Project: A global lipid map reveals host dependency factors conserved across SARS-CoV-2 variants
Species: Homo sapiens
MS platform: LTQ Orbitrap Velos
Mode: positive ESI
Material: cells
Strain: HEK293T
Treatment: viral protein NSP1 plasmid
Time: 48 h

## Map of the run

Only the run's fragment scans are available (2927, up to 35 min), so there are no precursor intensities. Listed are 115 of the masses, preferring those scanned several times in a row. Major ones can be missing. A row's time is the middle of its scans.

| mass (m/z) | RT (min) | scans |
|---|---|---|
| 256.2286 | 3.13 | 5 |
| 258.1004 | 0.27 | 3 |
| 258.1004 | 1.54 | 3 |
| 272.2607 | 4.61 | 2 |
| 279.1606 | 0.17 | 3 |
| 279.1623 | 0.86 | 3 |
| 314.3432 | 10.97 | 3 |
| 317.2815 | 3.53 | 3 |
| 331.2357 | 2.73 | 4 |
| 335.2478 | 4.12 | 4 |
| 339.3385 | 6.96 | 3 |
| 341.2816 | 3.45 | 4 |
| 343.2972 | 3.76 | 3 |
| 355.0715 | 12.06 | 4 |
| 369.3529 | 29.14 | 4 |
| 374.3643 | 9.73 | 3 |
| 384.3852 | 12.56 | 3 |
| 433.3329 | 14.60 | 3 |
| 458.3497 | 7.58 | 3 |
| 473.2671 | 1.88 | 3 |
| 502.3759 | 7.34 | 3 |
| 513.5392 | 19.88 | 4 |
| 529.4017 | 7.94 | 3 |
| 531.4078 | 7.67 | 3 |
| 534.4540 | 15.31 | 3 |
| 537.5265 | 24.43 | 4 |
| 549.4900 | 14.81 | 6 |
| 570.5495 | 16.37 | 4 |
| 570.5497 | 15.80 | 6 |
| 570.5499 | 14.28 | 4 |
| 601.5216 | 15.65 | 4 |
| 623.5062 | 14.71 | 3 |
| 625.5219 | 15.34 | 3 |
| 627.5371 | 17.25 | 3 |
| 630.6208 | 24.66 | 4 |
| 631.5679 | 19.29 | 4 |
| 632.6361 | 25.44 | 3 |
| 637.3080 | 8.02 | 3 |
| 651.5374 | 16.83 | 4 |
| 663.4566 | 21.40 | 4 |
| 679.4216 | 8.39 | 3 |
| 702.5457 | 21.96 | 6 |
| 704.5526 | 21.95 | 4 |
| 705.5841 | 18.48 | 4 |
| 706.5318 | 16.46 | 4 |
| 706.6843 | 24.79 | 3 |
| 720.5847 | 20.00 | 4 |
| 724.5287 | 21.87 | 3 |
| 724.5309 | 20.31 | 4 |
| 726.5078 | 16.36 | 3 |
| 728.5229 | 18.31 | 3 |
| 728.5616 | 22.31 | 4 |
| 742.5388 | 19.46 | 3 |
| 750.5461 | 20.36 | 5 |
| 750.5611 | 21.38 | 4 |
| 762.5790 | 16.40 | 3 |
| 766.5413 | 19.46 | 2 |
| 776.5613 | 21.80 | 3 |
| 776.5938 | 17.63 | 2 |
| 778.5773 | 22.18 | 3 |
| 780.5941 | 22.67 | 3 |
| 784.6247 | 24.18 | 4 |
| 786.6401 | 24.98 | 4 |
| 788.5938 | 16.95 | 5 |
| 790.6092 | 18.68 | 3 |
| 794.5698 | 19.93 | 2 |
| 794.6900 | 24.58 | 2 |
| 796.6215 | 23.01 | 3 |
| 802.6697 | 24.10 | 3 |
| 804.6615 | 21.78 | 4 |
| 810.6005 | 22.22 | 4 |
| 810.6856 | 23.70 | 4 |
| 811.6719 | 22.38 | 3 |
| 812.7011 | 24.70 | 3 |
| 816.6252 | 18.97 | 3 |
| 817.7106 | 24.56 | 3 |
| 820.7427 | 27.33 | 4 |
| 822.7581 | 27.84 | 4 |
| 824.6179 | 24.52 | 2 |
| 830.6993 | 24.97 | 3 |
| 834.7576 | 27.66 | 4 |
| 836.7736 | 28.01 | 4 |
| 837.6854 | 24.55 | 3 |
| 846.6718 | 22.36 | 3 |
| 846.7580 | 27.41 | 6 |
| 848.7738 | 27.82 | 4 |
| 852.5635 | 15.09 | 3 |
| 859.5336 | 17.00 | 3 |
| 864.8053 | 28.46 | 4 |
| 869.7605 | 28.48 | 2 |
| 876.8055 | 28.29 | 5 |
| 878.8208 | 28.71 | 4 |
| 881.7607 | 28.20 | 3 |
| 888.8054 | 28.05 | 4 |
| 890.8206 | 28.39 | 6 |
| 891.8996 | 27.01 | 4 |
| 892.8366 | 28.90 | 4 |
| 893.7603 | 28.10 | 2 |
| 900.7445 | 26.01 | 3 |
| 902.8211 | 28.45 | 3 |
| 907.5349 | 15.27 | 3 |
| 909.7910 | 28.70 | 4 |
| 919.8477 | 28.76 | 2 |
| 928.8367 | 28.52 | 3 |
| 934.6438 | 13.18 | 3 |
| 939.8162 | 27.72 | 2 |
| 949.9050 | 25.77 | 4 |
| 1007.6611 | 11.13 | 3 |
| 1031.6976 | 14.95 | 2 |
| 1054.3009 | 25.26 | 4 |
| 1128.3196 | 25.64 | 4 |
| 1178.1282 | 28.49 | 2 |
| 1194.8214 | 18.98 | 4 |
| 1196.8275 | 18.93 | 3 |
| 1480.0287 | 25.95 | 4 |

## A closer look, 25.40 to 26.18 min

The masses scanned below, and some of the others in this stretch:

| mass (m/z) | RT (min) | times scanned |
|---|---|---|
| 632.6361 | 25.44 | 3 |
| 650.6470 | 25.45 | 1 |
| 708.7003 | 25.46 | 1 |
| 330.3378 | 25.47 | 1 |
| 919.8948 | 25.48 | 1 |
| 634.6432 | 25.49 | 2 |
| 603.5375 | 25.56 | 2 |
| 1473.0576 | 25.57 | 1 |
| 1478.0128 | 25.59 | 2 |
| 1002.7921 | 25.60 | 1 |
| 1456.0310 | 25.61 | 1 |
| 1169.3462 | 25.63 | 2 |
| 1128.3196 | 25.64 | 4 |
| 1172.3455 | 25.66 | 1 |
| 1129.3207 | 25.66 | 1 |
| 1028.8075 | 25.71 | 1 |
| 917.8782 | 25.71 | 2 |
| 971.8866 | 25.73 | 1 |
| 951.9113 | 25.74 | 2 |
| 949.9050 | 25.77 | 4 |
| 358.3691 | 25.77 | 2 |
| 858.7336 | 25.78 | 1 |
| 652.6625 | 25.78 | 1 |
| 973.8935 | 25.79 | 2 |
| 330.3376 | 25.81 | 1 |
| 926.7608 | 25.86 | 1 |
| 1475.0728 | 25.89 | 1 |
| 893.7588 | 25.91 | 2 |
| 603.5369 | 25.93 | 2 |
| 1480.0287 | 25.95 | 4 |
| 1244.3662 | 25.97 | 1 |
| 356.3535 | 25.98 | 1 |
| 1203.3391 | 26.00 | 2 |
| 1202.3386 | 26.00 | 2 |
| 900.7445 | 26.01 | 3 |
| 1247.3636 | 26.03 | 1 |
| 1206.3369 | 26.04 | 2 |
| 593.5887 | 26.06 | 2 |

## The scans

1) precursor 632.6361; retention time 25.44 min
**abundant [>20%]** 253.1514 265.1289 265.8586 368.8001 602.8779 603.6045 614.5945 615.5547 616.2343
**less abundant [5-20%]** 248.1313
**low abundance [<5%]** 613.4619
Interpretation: Likely inorganic or metal-containing ion. Estimated probability 0.65.

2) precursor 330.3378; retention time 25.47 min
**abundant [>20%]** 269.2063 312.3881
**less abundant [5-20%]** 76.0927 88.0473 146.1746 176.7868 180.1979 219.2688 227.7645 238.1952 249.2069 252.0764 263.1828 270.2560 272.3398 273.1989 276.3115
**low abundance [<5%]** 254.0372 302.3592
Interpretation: Ion formula probably C20H44NO2+. Much of the strong signal is not assigned to this ion.

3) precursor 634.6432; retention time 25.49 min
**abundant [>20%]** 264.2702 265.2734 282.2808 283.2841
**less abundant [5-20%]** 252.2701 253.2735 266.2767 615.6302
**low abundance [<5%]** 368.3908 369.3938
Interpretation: Likely inorganic or metal-containing ion. This scan alone may not settle the call. Estimated probability 0.78.

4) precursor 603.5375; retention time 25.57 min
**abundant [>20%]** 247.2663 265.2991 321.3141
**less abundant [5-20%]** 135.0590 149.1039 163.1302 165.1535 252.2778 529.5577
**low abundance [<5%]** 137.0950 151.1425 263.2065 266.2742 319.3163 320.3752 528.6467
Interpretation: Ion formula probably C39H71O4+. Much of the strong signal is not assigned to this ion.

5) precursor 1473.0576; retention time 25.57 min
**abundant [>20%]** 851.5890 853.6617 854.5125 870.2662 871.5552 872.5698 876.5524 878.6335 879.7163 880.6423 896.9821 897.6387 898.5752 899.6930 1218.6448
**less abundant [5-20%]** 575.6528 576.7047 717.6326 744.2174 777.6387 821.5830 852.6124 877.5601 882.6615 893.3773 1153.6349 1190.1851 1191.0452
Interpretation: Ion formula probably C81H152NO17P2+. This scan alone may not settle the call. Much of the strong signal is not assigned to this ion.

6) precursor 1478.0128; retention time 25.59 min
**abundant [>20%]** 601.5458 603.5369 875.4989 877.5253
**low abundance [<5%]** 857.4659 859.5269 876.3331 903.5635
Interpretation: Ion formula probably C81H148NaO17P2+. This scan alone may not settle the call. Much of the strong signal is not assigned to this ion.

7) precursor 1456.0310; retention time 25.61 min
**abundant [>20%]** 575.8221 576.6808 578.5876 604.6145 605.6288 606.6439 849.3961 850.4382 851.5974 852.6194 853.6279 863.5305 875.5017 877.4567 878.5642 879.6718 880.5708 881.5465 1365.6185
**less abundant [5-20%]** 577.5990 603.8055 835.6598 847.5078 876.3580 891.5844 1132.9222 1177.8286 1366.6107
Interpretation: Ion formula probably C81H149O17P2+. This ion alone may not settle the call. Much of the strong signal is not assigned to this ion.

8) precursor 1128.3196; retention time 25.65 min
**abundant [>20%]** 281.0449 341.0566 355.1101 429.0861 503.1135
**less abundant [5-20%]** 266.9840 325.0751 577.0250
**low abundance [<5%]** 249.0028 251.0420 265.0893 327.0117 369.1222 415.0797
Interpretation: Likely siloxane background ion. This scan alone may not settle the call. Estimated probability 0.93.

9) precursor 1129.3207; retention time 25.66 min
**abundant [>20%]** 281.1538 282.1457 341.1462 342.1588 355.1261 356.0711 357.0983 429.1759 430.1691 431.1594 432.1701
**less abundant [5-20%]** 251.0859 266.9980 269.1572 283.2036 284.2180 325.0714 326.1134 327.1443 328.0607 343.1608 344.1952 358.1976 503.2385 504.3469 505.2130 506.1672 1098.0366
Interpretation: Likely siloxane background ion. This scan alone may not settle the call. Estimated probability 0.93.

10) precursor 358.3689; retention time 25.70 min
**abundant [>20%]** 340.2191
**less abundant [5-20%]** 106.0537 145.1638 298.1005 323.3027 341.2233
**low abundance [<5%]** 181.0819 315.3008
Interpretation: Ion formula probably C22H48NO2+. This scan alone may not settle the call. Much of the strong signal is not assigned to this ion.

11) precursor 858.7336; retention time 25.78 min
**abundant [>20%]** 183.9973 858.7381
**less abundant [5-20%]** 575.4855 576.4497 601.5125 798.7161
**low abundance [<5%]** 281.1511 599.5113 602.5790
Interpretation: Ion formula probably C50H101NO7P+. This scan alone may not settle the call. Much of the strong signal is not assigned to this ion.

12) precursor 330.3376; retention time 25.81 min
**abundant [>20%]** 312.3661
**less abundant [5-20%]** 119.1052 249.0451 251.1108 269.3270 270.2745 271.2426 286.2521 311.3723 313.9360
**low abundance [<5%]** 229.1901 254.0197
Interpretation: Ion formula probably C20H44NO2+. Much of the strong signal is not assigned to this ion.

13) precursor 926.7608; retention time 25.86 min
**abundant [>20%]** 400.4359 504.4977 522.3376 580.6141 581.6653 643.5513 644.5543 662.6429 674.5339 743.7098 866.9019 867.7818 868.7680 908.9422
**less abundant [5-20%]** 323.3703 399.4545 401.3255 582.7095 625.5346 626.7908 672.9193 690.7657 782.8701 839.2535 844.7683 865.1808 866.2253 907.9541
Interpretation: Ion formula probably C54H105NO8P+. This ion alone may not settle the call.

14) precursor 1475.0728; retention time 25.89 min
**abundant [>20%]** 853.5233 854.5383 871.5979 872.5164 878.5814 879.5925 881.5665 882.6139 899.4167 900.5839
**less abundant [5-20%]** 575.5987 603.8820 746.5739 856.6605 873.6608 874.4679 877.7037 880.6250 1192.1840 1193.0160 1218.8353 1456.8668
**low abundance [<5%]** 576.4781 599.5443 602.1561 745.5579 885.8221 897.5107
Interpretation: Ion formula probably C81H154NO17P2+. This scan alone may not settle the call. Much of the strong signal is not assigned to this ion.

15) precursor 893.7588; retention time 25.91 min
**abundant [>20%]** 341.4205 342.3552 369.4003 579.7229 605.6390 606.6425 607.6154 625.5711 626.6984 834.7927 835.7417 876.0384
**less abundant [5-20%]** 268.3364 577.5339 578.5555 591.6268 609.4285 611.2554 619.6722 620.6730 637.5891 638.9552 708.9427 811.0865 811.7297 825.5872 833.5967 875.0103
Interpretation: Ion formula probably C53H101N2O8+. This ion alone may not settle the call.

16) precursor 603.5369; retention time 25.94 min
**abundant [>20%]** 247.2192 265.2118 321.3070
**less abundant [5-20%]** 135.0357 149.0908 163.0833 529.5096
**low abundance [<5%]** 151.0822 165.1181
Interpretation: Ion formula C39H71O4+; adduct and structure open. This scan alone may not settle the call. Much of the strong signal is not assigned to this ion.

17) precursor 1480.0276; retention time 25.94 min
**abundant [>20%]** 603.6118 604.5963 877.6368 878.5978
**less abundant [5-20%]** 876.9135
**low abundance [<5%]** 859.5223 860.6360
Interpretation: Ion formula probably C81H150NaO17P2+. This scan alone may not settle the call. Much of the strong signal is not assigned to this ion.

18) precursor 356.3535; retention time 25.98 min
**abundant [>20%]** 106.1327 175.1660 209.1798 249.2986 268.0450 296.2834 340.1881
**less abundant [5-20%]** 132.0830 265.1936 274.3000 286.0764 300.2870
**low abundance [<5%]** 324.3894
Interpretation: Ion formula C22H46NO2+; adduct and structure open.

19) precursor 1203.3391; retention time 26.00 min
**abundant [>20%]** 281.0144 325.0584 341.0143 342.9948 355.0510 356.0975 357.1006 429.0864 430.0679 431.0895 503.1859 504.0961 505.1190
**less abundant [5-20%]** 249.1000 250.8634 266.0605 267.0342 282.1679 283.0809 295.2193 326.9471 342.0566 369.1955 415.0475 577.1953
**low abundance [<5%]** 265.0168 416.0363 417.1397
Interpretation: Likely siloxane background ion. This scan alone may not settle the call. Estimated probability 0.93.

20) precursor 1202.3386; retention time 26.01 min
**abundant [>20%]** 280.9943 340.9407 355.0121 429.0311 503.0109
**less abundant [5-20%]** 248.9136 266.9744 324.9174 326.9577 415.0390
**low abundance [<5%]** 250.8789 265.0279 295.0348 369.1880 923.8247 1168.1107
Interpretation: Likely siloxane background ion. This scan alone may not settle the call. Estimated probability 0.93.

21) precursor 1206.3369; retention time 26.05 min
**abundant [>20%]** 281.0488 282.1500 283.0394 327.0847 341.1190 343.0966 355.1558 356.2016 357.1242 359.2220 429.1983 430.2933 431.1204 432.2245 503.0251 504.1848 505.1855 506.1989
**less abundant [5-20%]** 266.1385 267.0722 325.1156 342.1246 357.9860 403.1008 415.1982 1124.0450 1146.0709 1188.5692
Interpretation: Likely siloxane background ion. This scan alone may not settle the call. Estimated probability 0.93.

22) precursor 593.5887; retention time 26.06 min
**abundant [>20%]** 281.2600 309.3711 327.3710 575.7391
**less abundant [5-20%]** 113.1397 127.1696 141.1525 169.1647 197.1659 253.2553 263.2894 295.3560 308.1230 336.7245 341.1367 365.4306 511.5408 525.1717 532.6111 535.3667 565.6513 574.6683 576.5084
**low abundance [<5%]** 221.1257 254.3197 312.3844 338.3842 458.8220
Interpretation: Ion formula probably C39H77O3+. This ion alone may not settle the call. Much of the strong signal is not assigned to this ion.

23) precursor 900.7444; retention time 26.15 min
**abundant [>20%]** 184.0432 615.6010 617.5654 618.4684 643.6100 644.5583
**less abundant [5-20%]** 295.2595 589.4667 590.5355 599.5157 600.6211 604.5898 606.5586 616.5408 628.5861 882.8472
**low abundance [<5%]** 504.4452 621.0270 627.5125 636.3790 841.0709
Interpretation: Ion formula C52H103NO8P+; adduct and structure open. This scan alone may not settle the call.

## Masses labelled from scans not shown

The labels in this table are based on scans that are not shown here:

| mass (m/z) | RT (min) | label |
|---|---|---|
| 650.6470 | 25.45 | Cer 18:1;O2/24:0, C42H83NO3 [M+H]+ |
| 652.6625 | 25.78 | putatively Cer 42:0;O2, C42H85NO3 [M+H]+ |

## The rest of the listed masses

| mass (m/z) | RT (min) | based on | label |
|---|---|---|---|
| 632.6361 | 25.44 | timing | probably [M+H-H2O]+ of the molecule that gives 650.6470 (Cer 18:1;O2/24:0) |
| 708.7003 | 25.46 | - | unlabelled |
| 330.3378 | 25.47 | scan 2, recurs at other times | tentatively C20H44NO2+ (the spectrum may be mixed) (perhaps background, or a peak's tail) |
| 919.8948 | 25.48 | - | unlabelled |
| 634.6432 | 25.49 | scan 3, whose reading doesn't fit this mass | unlabelled |
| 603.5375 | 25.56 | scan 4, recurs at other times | tentatively C39H71O4+ (the spectrum may be mixed) (perhaps background, or a peak's tail) |
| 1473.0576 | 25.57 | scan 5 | tentatively C81H152NO17P2+ (the spectrum may be mixed) |
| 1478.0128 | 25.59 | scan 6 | tentatively C81H148NaO17P2+ (the spectrum may be mixed) |
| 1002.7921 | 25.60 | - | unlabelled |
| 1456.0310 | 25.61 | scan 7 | tentatively C81H149O17P2+ (the spectrum may be mixed) |
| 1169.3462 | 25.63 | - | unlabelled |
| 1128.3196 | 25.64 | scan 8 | probably a siloxane background ion |
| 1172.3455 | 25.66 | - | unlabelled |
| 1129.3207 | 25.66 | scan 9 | probably a siloxane background ion |
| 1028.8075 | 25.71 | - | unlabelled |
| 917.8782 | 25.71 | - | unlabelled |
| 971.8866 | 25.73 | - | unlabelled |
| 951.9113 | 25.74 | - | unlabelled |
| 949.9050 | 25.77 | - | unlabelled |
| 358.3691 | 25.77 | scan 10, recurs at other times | tentatively C22H48NO2+ (the spectrum may be mixed) (perhaps background, or a peak's tail) |
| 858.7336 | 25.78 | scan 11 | tentatively C50H101NO7P+ (the spectrum may be mixed) |
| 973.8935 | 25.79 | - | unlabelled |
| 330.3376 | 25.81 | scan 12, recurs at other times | tentatively C20H44NO2+ (the spectrum may be mixed) (perhaps background, or a peak's tail) |
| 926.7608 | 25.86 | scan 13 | tentatively C54H105NO8P+ |
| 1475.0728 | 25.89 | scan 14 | tentatively C81H154NO17P2+ (the spectrum may be mixed) |
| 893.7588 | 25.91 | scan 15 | tentatively C53H101N2O8+ |
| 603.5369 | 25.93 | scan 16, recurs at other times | probably C39H71O4+ (the spectrum may be mixed) (perhaps background, or a peak's tail) |
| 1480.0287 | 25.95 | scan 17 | tentatively C81H150NaO17P2+ (the spectrum may be mixed) |
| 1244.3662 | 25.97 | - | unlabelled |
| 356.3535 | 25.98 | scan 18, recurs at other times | probably C22H46NO2+ (perhaps background, or a peak's tail) |
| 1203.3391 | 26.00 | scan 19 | probably a siloxane background ion |
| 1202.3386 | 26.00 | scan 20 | probably a siloxane background ion |
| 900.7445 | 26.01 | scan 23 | probably C52H103NO8P+ |
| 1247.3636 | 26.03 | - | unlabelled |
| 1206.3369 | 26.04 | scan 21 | probably a siloxane background ion |
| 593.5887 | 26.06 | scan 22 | tentatively C39H77O3+ (the spectrum may be mixed) |

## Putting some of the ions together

- At 25.45 min, 2 masses probably come from one molecule, Cer 18:1;O2/24:0 (C42H83NO3): 650.6470 [M+H]+ and 632.6361 [M+H-H2O]+.